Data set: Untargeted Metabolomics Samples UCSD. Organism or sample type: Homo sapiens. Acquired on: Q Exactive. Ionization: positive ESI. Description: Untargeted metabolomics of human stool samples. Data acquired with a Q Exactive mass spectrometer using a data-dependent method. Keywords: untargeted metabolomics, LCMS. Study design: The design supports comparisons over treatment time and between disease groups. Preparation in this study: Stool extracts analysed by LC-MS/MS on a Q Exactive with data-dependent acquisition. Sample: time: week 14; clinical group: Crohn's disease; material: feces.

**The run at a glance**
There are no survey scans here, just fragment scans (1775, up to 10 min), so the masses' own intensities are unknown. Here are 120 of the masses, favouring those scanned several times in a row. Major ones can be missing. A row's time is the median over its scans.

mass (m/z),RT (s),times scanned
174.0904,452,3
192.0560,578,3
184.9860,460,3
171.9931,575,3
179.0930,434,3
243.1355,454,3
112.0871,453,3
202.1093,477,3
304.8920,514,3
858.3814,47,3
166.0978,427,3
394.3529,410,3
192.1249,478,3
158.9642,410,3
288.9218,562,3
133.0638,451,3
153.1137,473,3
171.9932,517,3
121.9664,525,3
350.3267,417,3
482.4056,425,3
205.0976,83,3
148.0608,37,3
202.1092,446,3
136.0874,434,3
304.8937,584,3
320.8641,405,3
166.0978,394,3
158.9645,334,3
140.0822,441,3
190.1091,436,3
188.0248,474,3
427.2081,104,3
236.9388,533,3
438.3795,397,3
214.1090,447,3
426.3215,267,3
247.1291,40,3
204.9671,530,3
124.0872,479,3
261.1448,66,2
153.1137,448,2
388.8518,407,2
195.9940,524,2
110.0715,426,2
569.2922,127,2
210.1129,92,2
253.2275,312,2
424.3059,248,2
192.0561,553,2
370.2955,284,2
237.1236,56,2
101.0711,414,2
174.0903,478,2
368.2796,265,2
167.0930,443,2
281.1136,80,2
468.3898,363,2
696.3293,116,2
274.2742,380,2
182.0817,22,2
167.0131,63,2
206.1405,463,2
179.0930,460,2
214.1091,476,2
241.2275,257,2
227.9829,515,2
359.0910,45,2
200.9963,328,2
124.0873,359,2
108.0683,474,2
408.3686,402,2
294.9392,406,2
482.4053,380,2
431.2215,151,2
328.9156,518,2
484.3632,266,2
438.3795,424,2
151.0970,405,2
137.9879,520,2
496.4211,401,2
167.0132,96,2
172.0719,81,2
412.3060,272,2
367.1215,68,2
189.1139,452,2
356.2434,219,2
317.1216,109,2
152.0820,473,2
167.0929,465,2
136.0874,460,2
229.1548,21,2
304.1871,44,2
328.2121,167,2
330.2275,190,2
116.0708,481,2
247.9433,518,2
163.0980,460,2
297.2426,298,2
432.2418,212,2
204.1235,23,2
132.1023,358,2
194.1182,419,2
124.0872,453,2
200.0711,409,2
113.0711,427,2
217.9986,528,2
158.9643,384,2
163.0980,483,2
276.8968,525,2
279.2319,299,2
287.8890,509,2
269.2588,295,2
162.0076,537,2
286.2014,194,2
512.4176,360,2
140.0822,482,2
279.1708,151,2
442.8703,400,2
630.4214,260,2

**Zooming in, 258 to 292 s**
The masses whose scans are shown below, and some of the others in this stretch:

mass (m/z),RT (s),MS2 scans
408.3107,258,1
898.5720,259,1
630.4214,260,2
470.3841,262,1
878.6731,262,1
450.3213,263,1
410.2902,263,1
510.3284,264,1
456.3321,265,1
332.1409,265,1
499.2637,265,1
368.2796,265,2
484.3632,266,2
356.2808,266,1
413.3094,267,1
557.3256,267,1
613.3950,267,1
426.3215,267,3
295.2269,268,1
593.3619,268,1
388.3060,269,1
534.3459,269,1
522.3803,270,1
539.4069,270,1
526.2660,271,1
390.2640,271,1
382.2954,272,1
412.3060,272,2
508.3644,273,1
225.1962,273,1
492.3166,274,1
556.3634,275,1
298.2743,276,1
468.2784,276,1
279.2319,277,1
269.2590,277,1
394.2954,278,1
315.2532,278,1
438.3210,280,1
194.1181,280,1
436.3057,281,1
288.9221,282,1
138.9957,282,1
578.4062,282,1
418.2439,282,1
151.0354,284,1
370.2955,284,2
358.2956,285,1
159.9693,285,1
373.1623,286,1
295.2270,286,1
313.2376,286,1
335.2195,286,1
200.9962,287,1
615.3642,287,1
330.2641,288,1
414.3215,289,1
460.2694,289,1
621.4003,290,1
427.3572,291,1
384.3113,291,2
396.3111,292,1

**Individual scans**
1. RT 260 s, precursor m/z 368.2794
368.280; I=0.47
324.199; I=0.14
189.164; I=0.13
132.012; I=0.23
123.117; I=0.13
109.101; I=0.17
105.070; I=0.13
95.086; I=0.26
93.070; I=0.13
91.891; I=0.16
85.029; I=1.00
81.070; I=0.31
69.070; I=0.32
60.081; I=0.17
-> Composition C21H38NO4+; not identified further. Likely class: Fatty Acyls.
Peaks:
368.280 precursor
189.164 C14H21+
123.117 C9H15+
109.101 C8H13+
105.070 C8H9+
95.086 C7H11+
93.070 C7H9+
85.029 C4H5O2+
81.070 C6H9+
69.070 C5H9+
60.081 C3H10N+

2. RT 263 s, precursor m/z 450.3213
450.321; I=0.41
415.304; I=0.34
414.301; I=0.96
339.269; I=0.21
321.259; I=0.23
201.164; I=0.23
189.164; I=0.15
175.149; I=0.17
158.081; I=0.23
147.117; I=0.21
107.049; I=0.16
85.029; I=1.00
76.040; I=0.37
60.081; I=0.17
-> [M+H]+ of CAR 19:4;O, C26H43NO5 (rule-based lipid annotation).
Peaks:
450.321 precursor
414.301 C26H40NO3+ loss of 2 H2O
339.269 C24H35O+
321.259 C24H33+
201.164 C15H21+
189.164 C14H21+
175.149 C13H19+
158.081 C7H12NO3+
147.117 C11H15+
107.049 C7H7O+
85.029 C4H5O2+
76.040 C2H6NO2+
60.081 C3H10N+

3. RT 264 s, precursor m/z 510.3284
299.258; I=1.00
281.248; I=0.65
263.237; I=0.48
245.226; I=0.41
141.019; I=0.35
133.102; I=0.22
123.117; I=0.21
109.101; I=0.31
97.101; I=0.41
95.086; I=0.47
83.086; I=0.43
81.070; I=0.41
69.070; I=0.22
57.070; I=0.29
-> Ion C24H48NO10+, likely [M+NH4]+ of C24H44O10; structure open. A better scan would help confirm this.
Peaks:
299.258 C18H35O3+
281.248 C18H33O2+
263.237 C18H31O+
245.226 C18H29+
141.019 C6H5O4+
133.102 C10H13+
123.117 C9H15+
109.101 C8H13+
97.101 C7H13+
95.086 C7H11+
83.086 C6H11+
81.070 C6H9+
69.070 C5H9+
57.070 C4H9+

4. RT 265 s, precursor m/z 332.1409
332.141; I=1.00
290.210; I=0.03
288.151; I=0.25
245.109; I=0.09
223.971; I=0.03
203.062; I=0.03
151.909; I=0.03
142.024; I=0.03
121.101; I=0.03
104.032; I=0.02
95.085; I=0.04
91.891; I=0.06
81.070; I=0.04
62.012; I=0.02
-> Ion C17H19FN3O3+, likely [M+H]+ of C17H18FN3O3; structure open. Likely class: Quinolines and derivatives.
Peaks:
332.141 precursor
288.151 C16H19FN3O+ loss of CO2
203.062 C11H8FN2O+
142.024 C4H4N3O3+
121.101 C9H13+
95.085 C7H11+
81.070 C6H9+

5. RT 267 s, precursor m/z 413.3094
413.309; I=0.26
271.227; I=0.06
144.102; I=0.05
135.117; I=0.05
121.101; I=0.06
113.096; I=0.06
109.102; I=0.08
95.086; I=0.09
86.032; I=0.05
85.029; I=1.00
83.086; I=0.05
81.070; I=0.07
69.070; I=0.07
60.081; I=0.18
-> Low-mass fragments fit 144.102 C7H14NO2+, 121.101 C9H13+, 113.096 C7H13O+, 109.102 C8H13+, 95.086 C7H11+, 85.029 C4H5O2+, 81.070 C6H9+, 69.070 C5H9+, 60.081 C3H10N+. Often a marker: 85.029 (the acylcarnitine marker); isomers are possible.

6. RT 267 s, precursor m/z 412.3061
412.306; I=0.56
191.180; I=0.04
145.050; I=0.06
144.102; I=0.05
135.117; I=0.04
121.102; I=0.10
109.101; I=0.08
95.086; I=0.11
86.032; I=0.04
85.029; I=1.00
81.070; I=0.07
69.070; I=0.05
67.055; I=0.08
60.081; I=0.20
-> acylcarnitine; CAR 16:2;O; C23H41NO5; [M+H]+. Only the carbons, unsaturation and extra oxygens of the chain are known.
Peaks:
412.306 precursor
191.180 C14H23+
145.050 C6H9O4+
144.102 C7H14NO2+
135.117 C10H15+
121.102 C9H13+
109.101 C8H13+
95.086 C7H11+
85.029 C4H5O2+
81.070 C6H9+
69.070 C5H9+
67.055 C5H7+
60.081 C3H10N+

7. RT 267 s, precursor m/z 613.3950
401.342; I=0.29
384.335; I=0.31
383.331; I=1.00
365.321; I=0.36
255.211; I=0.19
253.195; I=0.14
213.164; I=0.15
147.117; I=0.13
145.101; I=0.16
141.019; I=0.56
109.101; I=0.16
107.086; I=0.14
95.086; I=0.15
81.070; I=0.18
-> Ion C33H57O10+, likely [M+H]+ of C33H56O10; structure open.
Ranked candidates for C33H56O10 [M+H]+:
28% cholestane-3,7,12,25-tetrol-3-glucuronide, CC(CCCC(C)(C)O)C1CCC2C3C(O)CC4CC(OC5OC(C(=O)O)C(O)C(O)C5O)CCC4(C)C3CC(O)C12C
3% CC(C)C(O)CCC(C)C1CCC2C3C(O)CC4CC(OC5OC(C(=O)O)C(O)C(O)C5O)CCC4(C)C3CC(O)C12C (in silico)
69% something else
Peaks:
401.342 C27H45O2+
383.331 C27H43O+
255.211 C19H27+
253.195 C19H25+
213.164 C16H21+
147.117 C11H15+
145.101 C11H13+
141.019 C6H5O4+
109.101 C8H13+
107.086 C8H11+
95.086 C7H11+
81.070 C6H9+

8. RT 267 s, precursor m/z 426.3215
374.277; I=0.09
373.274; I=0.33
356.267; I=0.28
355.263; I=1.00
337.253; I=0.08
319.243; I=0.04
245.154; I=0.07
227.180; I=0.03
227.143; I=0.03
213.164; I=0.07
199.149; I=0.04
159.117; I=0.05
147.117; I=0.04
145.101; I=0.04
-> Level 2: cholic acid | C24H40O5 | [M+NH4]+ | CC(CCC(=O)O)C1CCC2C3C(O)CC4CC(O)CCC4(C)C3CC(O)C12C No standard was run, so an isomer is possible. Compound class: Lipids and lipid-like molecules > Steroids and steroid derivatives.
Peaks:
373.274 C24H37O3+ loss of 2 H2O + NH3
355.263 C24H35O2+
337.253 C24H33O+
227.180 C17H23+
227.143 C16H19O+
213.164 C16H21+
199.149 C15H19+
159.117 C12H15+
147.117 C11H15+
145.101 C11H13+

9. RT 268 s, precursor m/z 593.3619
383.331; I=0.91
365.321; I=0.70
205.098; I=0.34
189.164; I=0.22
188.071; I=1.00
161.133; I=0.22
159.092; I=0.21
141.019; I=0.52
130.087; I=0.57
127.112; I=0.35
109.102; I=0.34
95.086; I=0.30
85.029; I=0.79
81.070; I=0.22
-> Low-mass fragments fit 161.133 C12H17+, 159.092 C10H11N2+, 141.019 C6H5O4+, 130.087 C6H12NO2+, 127.112 C8H15O+, 109.102 C8H13+, 95.086 C7H11+, 85.029 C4H5O2+, 81.070 C6H9+. Often a marker: 159.092 (tryptophan immonium); isomers are possible. Formula candidates: C32H53N2O6S+, score 0.12.

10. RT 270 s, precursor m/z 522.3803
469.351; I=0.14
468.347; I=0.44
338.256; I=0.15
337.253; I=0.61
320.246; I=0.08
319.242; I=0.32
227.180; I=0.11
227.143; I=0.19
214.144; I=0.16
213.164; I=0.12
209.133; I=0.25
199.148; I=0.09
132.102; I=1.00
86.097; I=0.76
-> Leucocholic acid, CC(C)CC(NC(=O)CCC(C)C1CCC2C3C(O)CC4CC(O)CCC4(C)C3CC(O)C12C)C(=O)O or a close isomer (C30H51NO6, [M+H]+).
Ranked candidates for C30H51NO6 [M+H]+:
8% Leucocholic acid, CC(C)CC(NC(=O)CCC(C)C1CCC2C3C(O)CC4CC(O)CCC4(C)C3CC(O)C12C)C(=O)O
6% Ile-CA, CCC(C)C(NC(=O)CCC(C)C1CCC2C3C(O)CC4CC(O)CCC4(C)C3CC(O)C12C)C(=O)O
6% CC(CCC(=O)NCCCCCC(=O)O)C1CCC2C3C(O)CC4CC(O)CCC4(C)C3CC(O)C12C
3% CCC(C)C(NC(=O)CCC(C)C1CCC2C3CC(O)C4CC(O)CCC4(C)C3CC(O)C12C)C(=O)O
3% COC(=O)C(NC(=O)CCC(C)C1CCC2C3C(O)CC4CC(O)CCC4(C)C3CC(O)C12C)C(C)C
74% something else
Peaks:
468.347 C30H46NO3+ loss of 3 H2O
227.180 C17H23+
227.143 C16H19O+
214.144 C11H20NO3+
213.164 C16H21+
209.133 C16H17+
199.148 C15H19+
132.102 C6H14NO2+
86.097 C5H12N+

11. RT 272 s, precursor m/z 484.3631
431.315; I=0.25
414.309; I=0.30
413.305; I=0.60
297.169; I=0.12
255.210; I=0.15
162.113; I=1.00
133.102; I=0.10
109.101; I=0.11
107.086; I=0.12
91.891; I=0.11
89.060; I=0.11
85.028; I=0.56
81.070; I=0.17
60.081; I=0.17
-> CAR 20:2;O2, C27H49NO6, [M+H]+; acylcarnitine by its class-specific fragments. Only the carbons, unsaturation and extra oxygens of the chain are known.
Peaks:
431.315 C27H43O4+ loss of 2 H2O + NH3
413.305 C27H41O3+
255.210 C19H27+
162.113 C7H16NO3+
133.102 C10H13+
109.101 C8H13+
107.086 C8H11+
85.028 C4H5O2+
81.070 C6H9+
60.081 C3H10N+

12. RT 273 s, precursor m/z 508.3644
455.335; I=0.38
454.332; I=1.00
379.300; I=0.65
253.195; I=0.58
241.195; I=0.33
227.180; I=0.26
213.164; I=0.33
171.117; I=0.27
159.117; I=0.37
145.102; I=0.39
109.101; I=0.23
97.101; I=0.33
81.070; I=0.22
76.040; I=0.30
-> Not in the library, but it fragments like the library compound (CC(CCCNCC(=O)O)C1CCC2C3C(O)CC4CC(O)CCC4(C)C3CC(O)C12C) offset by +56.0262 = +C3H4O. Formula C29H49NO6, [M+H]+. The formula is firmer than the structure.
Peaks:
454.332 C29H44NO3+ loss of 3 H2O
379.300 C27H39O+
253.195 C19H25+
241.195 C18H25+
227.180 C17H23+
213.164 C16H21+
171.117 C13H15+
159.117 C12H15+
145.102 C11H13+
109.101 C8H13+
81.070 C6H9+

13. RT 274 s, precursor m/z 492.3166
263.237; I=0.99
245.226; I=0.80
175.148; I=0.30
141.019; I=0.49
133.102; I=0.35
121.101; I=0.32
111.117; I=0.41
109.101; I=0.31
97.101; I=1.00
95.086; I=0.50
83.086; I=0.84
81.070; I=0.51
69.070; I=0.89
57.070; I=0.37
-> Ion C24H46NO9+, likely [M+NH4]+ of C24H42O9; structure open. Likely class: Fatty Acyls.
Ranked candidates for C24H42O9 [M+NH4]+:
8% CCCCCCC(CC=CCCCCCCCC(=O)O)OC1OC(C(=O)O)C(O)C(O)C1O (in silico)
3% CCCCCCCCC=CC(CCCCCCC(=O)O)OC1OC(C(=O)O)C(O)C(O)C1O (in silico)
89% something else
Peaks:
263.237 C18H31O+
245.226 C18H29+
175.148 C13H19+
141.019 C6H5O4+
133.102 C10H13+
121.101 C9H13+
111.117 C8H15+
109.101 C8H13+
97.101 C7H13+
95.086 C7H11+
83.086 C6H11+
81.070 C6H9+
69.070 C5H9+
57.070 C4H9+

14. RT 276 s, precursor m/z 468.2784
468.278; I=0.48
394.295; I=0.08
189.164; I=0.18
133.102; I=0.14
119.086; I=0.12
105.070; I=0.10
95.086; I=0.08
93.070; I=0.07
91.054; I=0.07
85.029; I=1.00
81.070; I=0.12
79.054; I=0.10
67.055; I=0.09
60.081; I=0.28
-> Formula candidates: C25H42NO5S+, score 0.89. If C25H42NO5S+: fragment formulas: 394.295 C23H40NO4+, 189.164 C14H21+, 133.102 C10H13+, 119.086 C9H11+, 105.070 C8H9+, 95.086 C7H11+, 93.070 C7H9+, 91.054 C7H7+, 85.029 C4H5O2+, 81.070 C6H9+, 79.054 C6H7+, 67.055 C5H7+, 60.081 C3H10N+.

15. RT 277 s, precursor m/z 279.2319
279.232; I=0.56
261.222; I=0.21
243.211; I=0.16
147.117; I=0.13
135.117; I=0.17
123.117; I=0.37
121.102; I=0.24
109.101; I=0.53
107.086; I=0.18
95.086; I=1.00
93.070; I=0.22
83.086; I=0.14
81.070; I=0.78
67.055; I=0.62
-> Composition C18H31O2+; not identified further. Likely class: Fatty Acyls. Possibly formed in the source.
Peaks:
279.232 precursor
261.222 C18H29O+ loss of H2O
243.211 C18H27+ loss of 2 H2O
147.117 C11H15+
135.117 C10H15+
123.117 C9H15+
121.102 C9H13+
109.101 C8H13+
107.086 C8H11+
95.086 C7H11+
93.070 C7H9+
83.086 C6H11+
81.070 C6H9+
67.055 C5H7+

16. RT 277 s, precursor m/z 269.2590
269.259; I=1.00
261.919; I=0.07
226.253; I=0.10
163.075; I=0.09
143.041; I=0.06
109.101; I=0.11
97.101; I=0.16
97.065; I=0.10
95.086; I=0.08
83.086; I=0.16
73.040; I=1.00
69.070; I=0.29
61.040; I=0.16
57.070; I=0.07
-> Ion C16H33N2O+, likely [M+H]+ of C16H32N2O; structure open.
Peaks:
269.259 precursor
226.253 C15H32N+ loss of HNCO
109.101 C8H13+
97.101 C7H13+
97.065 C6H9O+
95.086 C7H11+
83.086 C6H11+
73.040 C2H5N2O+
69.070 C5H9+
57.070 C4H9+

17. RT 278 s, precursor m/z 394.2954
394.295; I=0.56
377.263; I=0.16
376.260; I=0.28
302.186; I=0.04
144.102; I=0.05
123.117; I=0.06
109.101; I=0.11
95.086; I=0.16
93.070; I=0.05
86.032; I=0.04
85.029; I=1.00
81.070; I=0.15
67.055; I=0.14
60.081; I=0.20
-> Composition C23H40NO4+; not identified further. Likely class: Fatty Acyls.
Peaks:
394.295 precursor
144.102 C7H14NO2+
123.117 C9H15+
109.101 C8H13+
95.086 C7H11+
93.070 C7H9+
85.029 C4H5O2+
81.070 C6H9+
67.055 C5H7+
60.081 C3H10N+

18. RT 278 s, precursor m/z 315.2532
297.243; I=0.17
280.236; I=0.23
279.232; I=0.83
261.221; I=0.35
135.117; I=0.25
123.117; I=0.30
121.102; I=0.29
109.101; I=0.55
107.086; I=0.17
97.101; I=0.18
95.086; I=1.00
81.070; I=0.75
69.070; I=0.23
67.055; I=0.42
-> Tentatively the lipid FA 18:1;O2 (C18H34O4, [M+H]+).
Peaks:
297.243 C18H33O3+ loss of H2O
279.232 C18H31O2+ loss of 2 H2O
261.221 C18H29O+ loss of 3 H2O
135.117 C10H15+
123.117 C9H15+
121.102 C9H13+
109.101 C8H13+
107.086 C8H11+
97.101 C7H13+
95.086 C7H11+
81.070 C6H9+
69.070 C5H9+
67.055 C5H7+

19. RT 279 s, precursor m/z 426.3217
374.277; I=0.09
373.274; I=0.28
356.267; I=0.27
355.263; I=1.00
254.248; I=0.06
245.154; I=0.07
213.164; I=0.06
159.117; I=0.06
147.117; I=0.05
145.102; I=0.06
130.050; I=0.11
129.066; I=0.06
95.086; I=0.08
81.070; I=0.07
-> [M+NH4]+ of C24H40O5. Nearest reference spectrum cholic acid, CC(CCC(=O)O)C1CCC2C3C(O)CC4CC(O)CCC4(C)C3CC(O)C12C; the fit is partial, so an isomer is as likely.
Peaks:
373.274 C24H37O3+ loss of 2 H2O + NH3
355.263 C24H35O2+
213.164 C16H21+
159.117 C12H15+
147.117 C11H15+
145.102 C11H13+
95.086 C7H11+
81.070 C6H9+

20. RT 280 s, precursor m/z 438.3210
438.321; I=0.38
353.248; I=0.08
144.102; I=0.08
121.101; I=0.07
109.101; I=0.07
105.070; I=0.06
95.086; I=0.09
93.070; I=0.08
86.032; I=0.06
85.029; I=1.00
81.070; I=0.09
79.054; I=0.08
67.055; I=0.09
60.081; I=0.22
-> CAR 18:3;O, C25H43NO5, [M+H]+; acylcarnitine by its class-specific fragments. Only the carbons, unsaturation and extra oxygens of the chain are known.
Peaks:
438.321 precursor
353.248 C24H33O2+
144.102 C7H14NO2+
121.101 C9H13+
109.101 C8H13+
105.070 C8H9+
95.086 C7H11+
93.070 C7H9+
85.029 C4H5O2+
81.070 C6H9+
79.054 C6H7+
67.055 C5H7+
60.081 C3H10N+

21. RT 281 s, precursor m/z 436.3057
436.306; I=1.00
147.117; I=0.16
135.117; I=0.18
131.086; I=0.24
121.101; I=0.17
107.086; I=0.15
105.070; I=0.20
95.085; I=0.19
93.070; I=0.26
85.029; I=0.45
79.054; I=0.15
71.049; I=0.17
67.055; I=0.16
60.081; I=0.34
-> Lipid: CAR 18:4;O (C25H41NO5, [M+H]+). The places of the oxygens and of any double bond are not determined.
Peaks:
436.306 precursor
147.117 C11H15+
135.117 C10H15+
131.086 C10H11+
121.101 C9H13+
107.086 C8H11+
105.070 C8H9+
95.085 C7H11+
93.070 C7H9+
85.029 C4H5O2+
79.054 C6H7+
71.049 C4H7O+
67.055 C5H7+
60.081 C3H10N+

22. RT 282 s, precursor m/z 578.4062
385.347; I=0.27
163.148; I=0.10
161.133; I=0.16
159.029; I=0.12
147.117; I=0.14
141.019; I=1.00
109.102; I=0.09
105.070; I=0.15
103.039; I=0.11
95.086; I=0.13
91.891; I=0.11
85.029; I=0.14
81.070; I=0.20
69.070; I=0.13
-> Ion C33H56NO7+, likely [M+NH4]+ of C33H52O7; structure open.
Ranked candidates for C33H52O7 [M+NH4]+:
32% Vitamin D3 glucosiduronate, C=C1CCC(OC2OC(C(=O)O)C(O)C(O)C2O)CC1=CC=C1CCCC2(C)C1CCC2C(C)CCCC(C)C
3% CC(CCCC(C)C1CCC2C3=CC=C4CCCCC4(C)C3CCC21C)COC1OC(C(=O)O)C(O)C(O)C1O (in silico)
65% something else
Peaks:
385.347 C27H45O+
163.148 C12H19+
161.133 C12H17+
159.029 C6H7O5+
147.117 C11H15+
141.019 C6H5O4+
109.102 C8H13+
105.070 C8H9+
103.039 C4H7O3+
95.086 C7H11+
85.029 C4H5O2+
81.070 C6H9+
69.070 C5H9+

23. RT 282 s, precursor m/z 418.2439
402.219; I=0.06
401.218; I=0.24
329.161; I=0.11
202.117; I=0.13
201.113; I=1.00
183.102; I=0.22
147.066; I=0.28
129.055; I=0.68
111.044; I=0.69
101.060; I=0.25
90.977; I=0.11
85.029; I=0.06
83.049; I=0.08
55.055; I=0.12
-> Level 3: C20H32O8 | [M+NH4]+ | (AA-BD)2 cylic or isomer | O=C1CCCCC(=O)OCCCCOC(=O)CCCCC(=O)OCCCCO1.
Peaks:
401.218 C20H33O8+ loss of NH3
201.113 C10H17O4+
183.102 C10H15O3+
147.066 C6H11O4+
129.055 C6H9O3+
111.044 C6H7O2+
101.060 C5H9O2+
83.049 C5H7O+
55.055 C4H7+

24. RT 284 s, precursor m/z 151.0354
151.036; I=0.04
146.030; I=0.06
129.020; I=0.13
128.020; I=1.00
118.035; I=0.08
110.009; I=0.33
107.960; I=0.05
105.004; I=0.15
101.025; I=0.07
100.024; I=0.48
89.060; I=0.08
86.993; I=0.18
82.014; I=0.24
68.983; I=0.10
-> Probably not a sample metabolite as such: magnesium adduct ion, MgC5H7N2O2+.

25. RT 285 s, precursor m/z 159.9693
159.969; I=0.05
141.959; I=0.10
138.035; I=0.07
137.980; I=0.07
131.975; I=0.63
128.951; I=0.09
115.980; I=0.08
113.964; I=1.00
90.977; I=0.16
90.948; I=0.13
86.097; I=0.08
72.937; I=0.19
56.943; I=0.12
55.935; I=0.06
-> Reads as inorganic or metal-containing ion.

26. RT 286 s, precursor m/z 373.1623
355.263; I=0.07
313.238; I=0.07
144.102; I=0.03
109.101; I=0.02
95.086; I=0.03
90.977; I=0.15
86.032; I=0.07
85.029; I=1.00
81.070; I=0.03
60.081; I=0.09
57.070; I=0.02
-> Ion formula probably C19H26NaO6+. Another ion of the same compound would help confirm this.
Peaks:
85.029 C4H5O2+

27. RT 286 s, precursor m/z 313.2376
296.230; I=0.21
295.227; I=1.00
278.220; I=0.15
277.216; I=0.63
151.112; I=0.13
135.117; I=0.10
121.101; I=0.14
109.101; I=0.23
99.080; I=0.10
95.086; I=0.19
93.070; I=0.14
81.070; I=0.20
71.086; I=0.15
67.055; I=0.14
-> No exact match. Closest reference: FA 18:2;O3 ([M+H-H2O]+ 311.2217), shifted by +2.0157 (+H2). Ion formula C18H33O4+. Treat the relationship as a lead only.
Peaks:
295.227 C18H31O3+ loss of H2O
277.216 C18H29O2+ loss of 2 H2O
151.112 C10H15O+
135.117 C10H15+
121.101 C9H13+
109.101 C8H13+
99.080 C6H11O+
95.086 C7H11+
93.070 C7H9+
81.070 C6H9+
71.086 C5H11+
67.055 C5H7+

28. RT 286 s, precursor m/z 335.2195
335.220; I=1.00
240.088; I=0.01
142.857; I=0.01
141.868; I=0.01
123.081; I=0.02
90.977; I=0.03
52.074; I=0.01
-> Ion formula probably C18H32NaO4+. A better scan would help confirm this.

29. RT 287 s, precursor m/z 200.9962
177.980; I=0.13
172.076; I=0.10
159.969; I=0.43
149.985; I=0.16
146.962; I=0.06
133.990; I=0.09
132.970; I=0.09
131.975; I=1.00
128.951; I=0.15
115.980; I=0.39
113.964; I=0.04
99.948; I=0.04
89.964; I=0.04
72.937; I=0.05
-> Reads as inorganic or metal-containing ion.

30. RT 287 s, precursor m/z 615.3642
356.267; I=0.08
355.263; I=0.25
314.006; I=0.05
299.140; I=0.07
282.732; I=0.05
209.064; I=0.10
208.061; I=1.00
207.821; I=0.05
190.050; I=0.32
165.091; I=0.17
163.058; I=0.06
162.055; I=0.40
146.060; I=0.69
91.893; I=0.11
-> Ion formula probably C34H51N2O8+. Likely class: Steroids and steroid derivatives.
Peaks:
355.263 C24H35O2+
299.140 C17H19N2O3+
208.061 C10H10NO4+
190.050 C10H8NO3+
165.091 C10H13O2+
162.055 C9H8NO2+
146.060 C9H8NO+

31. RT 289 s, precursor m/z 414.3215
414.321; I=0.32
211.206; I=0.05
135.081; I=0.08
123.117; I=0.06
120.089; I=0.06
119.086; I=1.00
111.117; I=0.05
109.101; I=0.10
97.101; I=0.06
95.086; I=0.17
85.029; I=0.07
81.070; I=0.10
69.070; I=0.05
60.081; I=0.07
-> Composition C23H44NO5+; not identified further.
Peaks:
414.321 precursor
211.206 C14H27O+
135.081 C9H11O+
123.117 C9H15+
119.086 C9H11+
111.117 C8H15+
109.101 C8H13+
97.101 C7H13+
95.086 C7H11+
85.029 C4H5O2+
81.070 C6H9+
69.070 C5H9+
60.081 C3H10N+

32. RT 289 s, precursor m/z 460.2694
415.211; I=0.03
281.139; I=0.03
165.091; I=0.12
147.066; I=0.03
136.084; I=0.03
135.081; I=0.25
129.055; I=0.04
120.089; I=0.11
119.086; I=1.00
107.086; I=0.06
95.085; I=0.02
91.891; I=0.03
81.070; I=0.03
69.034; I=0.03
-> Low-mass fragments fit 135.081 C9H11O+, 119.086 C9H11+, 107.086 C8H11+. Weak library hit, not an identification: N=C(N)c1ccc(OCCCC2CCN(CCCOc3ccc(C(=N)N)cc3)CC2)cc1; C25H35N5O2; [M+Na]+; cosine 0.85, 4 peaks.

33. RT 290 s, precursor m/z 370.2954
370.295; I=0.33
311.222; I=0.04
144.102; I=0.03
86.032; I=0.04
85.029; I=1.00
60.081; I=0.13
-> Lipid: CAR 14:1 (C21H39NO4, [M+H]+). Double-bond position and branching are not determined.
Peaks:
370.295 precursor
85.029 C4H5O2+
60.081 C3H10N+

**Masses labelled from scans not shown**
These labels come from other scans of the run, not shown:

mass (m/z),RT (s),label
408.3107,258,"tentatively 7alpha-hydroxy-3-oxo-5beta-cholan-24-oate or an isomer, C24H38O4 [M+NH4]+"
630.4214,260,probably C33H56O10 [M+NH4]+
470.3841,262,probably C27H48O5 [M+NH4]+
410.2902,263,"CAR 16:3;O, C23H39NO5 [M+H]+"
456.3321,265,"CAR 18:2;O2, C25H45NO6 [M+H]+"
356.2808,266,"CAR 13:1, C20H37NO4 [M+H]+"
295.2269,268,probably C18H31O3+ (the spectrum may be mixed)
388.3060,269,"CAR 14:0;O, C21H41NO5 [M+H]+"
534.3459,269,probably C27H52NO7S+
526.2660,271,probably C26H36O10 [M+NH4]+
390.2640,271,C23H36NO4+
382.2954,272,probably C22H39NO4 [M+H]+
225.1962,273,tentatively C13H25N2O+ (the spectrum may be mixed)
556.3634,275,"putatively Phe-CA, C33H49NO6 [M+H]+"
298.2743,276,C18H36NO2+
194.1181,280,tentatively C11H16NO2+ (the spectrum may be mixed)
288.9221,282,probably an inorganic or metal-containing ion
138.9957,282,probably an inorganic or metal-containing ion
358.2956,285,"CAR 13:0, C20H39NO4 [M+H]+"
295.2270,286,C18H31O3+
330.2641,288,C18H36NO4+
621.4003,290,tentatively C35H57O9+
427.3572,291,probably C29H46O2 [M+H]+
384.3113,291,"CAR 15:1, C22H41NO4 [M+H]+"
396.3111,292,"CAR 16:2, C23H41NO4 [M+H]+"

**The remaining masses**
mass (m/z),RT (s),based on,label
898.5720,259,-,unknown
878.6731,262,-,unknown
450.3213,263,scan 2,"CAR 19:4;O, C26H43NO5 [M+H]+"
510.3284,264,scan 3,probably C24H44O10 [M+NH4]+
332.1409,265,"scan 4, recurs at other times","probably C17H18FN3O3 [M+H]+ (perhaps background, or a peak's tail)"
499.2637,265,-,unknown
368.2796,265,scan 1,C21H38NO4+
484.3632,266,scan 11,"CAR 20:2;O2, C27H49NO6 [M+H]+"
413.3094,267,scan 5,unknown
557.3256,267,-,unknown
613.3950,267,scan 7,probably C33H56O10 [M+H]+
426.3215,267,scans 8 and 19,"putatively cholic acid, C24H40O5 [M+NH4]+"
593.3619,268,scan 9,unknown
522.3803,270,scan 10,"Leucocholic acid or an isomer, C30H51NO6 [M+H]+"
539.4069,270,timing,probably [M+NH4]+ of the molecule that gives 522.3803 (Leucocholic acid or an isomer)
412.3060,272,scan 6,"CAR 16:2;O, C23H41NO5 [M+H]+"
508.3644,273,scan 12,probably C29H49NO6 [M+H]+
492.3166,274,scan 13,probably C24H42O9 [M+NH4]+
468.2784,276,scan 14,unknown
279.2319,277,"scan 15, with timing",probably [M+H-2H2O]+ of the molecule that gives 315.2532 (tentatively FA 18:1;O2)
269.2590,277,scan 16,probably C16H32N2O [M+H]+
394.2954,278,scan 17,C23H40NO4+
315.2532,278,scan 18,"tentatively FA 18:1;O2, C18H34O4 [M+H]+"
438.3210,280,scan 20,"CAR 18:3;O, C25H43NO5 [M+H]+"
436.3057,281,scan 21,"CAR 18:4;O, C25H41NO5 [M+H]+"
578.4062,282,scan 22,probably C33H52O7 [M+NH4]+
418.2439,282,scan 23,"tentatively (AA-BD)2 cylic or an isomer, C20H32O8 [M+NH4]+, usually a lab contaminant"
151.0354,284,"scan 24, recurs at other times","probably a magnesium adduct ion (perhaps background, or a peak's tail)"
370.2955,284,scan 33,"CAR 14:1, C21H39NO4 [M+H]+"
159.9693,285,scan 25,probably an inorganic or metal-containing ion
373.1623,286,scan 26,tentatively C19H26NaO6+
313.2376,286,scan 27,C18H33O4+
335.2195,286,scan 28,tentatively C18H32NaO4+
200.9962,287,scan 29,probably an inorganic or metal-containing ion
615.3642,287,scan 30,tentatively C34H51N2O8+
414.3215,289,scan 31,C23H44NO5+
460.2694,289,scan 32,unknown

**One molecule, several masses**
- At 270 s, 2 masses probably come from one molecule, Leucocholic acid or an isomer (C30H51NO6): 522.3803 [M+H]+ and 539.4069 [M+NH4]+.
- At 278 s, 2 masses probably come from one molecule, tentatively FA 18:1;O2 (C18H34O4): 315.2532 [M+H]+ and 279.2319 [M+H-2H2O]+.